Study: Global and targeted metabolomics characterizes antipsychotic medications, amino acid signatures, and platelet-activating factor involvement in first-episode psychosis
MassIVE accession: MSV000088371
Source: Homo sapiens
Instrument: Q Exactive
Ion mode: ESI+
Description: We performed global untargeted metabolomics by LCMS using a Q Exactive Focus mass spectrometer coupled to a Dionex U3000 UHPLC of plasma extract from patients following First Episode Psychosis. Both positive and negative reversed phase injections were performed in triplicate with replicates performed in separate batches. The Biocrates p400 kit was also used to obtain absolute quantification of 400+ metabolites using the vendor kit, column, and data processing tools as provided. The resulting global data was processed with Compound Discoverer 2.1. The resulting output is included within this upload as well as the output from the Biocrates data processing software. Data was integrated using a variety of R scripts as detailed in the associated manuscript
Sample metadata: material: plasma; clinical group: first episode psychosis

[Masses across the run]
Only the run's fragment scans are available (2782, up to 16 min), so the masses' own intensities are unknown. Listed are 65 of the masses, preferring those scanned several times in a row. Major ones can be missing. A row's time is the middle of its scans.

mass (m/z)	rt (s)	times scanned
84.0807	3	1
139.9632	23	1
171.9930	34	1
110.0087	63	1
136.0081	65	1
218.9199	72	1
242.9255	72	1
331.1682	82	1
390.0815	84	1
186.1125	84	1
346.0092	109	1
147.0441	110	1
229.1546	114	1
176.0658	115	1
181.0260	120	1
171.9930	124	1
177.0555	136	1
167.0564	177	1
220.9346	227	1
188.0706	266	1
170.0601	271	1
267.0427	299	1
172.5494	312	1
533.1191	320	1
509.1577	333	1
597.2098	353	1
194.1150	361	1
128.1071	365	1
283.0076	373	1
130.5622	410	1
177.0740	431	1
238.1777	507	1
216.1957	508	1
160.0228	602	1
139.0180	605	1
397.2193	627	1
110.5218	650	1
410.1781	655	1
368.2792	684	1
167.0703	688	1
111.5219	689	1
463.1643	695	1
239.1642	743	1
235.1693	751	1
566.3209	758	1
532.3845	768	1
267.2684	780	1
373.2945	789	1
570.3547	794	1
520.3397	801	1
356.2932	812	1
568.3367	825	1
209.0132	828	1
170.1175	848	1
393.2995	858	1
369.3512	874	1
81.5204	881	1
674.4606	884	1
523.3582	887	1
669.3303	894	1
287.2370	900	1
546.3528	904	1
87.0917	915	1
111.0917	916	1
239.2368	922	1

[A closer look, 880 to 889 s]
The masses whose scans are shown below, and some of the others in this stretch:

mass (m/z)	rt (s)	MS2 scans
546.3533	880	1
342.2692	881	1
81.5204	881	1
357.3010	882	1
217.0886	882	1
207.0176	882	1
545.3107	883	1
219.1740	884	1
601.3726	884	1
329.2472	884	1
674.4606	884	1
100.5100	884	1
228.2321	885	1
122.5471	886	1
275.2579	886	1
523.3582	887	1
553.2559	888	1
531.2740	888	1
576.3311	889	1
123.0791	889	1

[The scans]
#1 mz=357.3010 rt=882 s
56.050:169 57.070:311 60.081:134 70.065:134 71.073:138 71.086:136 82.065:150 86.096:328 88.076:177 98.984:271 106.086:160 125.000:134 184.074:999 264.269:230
Small ions: 106.086 C4H12NO2+, 88.076 C4H10NO+, 86.096 C5H12N+, 82.065 C5H8N+, 71.086 C5H11+, 70.065 C4H8N+, 60.081 C3H10N+, 57.070 C4H9+, 56.050 C3H6N+.

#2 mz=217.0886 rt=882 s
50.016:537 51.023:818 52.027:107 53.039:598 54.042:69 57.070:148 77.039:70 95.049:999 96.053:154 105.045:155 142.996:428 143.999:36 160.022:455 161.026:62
Small ions: 95.049 C6H7O+, 57.070 C4H9+, 53.039 C4H5+, 51.023 C4H3+. Tentative formulas, best first: C10H17O3S+ 0.18.

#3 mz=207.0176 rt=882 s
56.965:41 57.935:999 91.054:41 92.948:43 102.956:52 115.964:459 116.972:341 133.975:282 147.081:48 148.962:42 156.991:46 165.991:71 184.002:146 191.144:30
Likely inorganic or metal-containing ion. Estimated probability 0.80.

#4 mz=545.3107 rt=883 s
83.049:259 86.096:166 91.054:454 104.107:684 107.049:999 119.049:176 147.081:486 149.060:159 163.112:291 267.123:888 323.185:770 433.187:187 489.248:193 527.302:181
Precursor loses H2O to 527.302, C4H8 to 489.248. Small ions: 163.112 C11H15O+, 107.049 C7H7O+, 104.107 C5H14NO+, 91.054 C7H7+, 86.096 C5H12N+, 83.049 C5H7O+. Possible markers: 104.107 (choline), 91.054 (benzyl or tropylium).

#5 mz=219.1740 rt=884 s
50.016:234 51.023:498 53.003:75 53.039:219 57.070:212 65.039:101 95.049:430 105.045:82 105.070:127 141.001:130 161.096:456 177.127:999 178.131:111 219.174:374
Likely formula C15H22O ([M+H]+, ion C15H23O+). Estimated probability 0.81.
Annotated peaks:
m/z 50.016 C4H2+•
m/z 51.023 C4H3+
m/z 53.003 C3HO+
m/z 53.039 C4H5+
m/z 57.070 C4H9+
m/z 65.039 C5H5+
m/z 95.049 C6H7O+
m/z 105.070 C8H9+
m/z 161.096 C11H13O+ loss of C4H10
m/z 177.127 C12H17O+ loss of C3H6
m/z 219.174 C15H23O+ (precursor)

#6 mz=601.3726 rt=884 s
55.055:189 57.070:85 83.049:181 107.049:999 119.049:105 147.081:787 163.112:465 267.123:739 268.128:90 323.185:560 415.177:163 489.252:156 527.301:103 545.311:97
Best ion formula, uncertain: C35H53O8+. Estimated probability 0.63.
Ranked candidates for C35H52O8 [M+H]+:
0.16 CC(C)(C)c1cc(CCC(=O)OCC(CO)(CO)COC(=O)CCc2cc(C(C)(C)C)c(O)c(C(C)(C)C)c2)ccc1O (in silico)
0.84 none of these
Annotated peaks:
m/z 55.055 C4H7+
m/z 57.070 C4H9+
m/z 83.049 C5H7O+
m/z 107.049 C7H7O+
m/z 119.049 C8H7O+
m/z 147.081 C10H11O+
m/z 163.112 C11H15O+
m/z 267.123 C14H19O5+
m/z 323.185 C18H27O5+
m/z 415.177 C23H27O7+
m/z 527.301 C31H43O7+ loss of C4H10O
m/z 545.311 C31H45O8+ loss of C4H8

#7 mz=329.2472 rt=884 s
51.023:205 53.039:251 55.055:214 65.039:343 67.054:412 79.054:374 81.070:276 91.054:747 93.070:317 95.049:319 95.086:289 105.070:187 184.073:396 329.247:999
Small ions: 105.070 C8H9+, 95.086 C7H11+, 95.049 C6H7O+, 93.070 C7H9+, 91.054 C7H7+, 81.070 C6H9+, 79.054 C6H7+, 67.054 C5H7+, 65.039 C5H5+, 55.055 C4H7+, 53.039 C4H5+, 51.023 C4H3+. Possible markers: 91.054 (benzyl or tropylium).

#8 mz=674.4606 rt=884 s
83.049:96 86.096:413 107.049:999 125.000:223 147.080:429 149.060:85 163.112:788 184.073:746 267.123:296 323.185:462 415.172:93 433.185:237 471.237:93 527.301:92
Small ions: 163.112 C11H15O+, 107.049 C7H7O+, 86.096 C5H12N+, 83.049 C5H7O+. Tentative formulas, best first: C37H65NNaO8+ 0.13.

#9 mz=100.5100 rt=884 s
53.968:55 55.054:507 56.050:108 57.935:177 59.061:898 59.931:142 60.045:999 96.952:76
No annotation.

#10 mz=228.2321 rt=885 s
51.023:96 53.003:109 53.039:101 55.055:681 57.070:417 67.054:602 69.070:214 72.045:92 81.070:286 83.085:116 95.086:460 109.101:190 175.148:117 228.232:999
Likely formula C14H29NO ([M+H]+, ion C14H30NO+). Estimated probability 0.84.
Ranked candidates for C14H29NO [M+H]+:
0.06 14-aminotetradecan-2-one, CC(=O)CCCCCCCCCCCCN
0.04 Tetradecanamide, CCCCCCCCCCCCCC(N)=O
0.90 none of these
Annotated peaks:
m/z 51.023 C4H3+
m/z 53.039 C4H5+
m/z 55.055 C4H7+
m/z 57.070 C4H9+
m/z 67.054 C5H7+
m/z 69.070 C5H9+
m/z 72.045 C3H6NO+
m/z 81.070 C6H9+
m/z 83.085 C6H11+
m/z 95.086 C7H11+
m/z 109.101 C8H13+
m/z 228.232 C14H30NO+ (precursor)

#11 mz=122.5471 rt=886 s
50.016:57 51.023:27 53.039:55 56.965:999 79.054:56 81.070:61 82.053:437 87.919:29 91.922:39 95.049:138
Unknown.

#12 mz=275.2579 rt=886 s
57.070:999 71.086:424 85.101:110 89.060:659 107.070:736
Likely 2-(2-dodecoxyethoxy)ethanol, CCCCCCCCCCCCOCCOCCO or a close isomer (C16H34O3, [M+H]+). Estimated probability 0.77. Class: Organooxygen compounds.
Annotated peaks:
m/z 57.070 C4H9+
m/z 71.086 C5H11+
m/z 85.101 C6H13+
m/z 107.070 C4H11O3+

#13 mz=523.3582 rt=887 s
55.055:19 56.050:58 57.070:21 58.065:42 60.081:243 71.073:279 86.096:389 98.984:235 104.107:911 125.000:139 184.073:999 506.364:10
The ion is C26H53NO7P+. Estimated probability 0.92. Class: Glycerophospholipids. What was isolated is the M+1 isotope of that ion.

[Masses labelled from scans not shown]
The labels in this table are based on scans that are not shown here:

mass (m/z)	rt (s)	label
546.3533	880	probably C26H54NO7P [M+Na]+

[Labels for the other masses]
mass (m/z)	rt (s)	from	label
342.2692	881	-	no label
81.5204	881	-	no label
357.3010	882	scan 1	no label
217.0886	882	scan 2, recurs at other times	no label (perhaps background, or a peak's tail)
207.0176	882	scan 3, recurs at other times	probably an inorganic or metal-containing ion (perhaps background, or a peak's tail)
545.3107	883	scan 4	no label
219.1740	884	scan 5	probably C15H22O [M+H]+
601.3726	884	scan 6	tentatively C35H53O8+
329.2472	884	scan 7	no label
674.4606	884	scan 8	no label
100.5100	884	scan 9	no label
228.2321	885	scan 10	probably C14H29NO [M+H]+
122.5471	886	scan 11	no label
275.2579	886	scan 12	likely 2-(2-dodecoxyethoxy)ethanol or an isomer, C16H34O3 [M+H]+, usually a lab contaminant
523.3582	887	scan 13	perhaps an isotope peak of C26H53NO7P+
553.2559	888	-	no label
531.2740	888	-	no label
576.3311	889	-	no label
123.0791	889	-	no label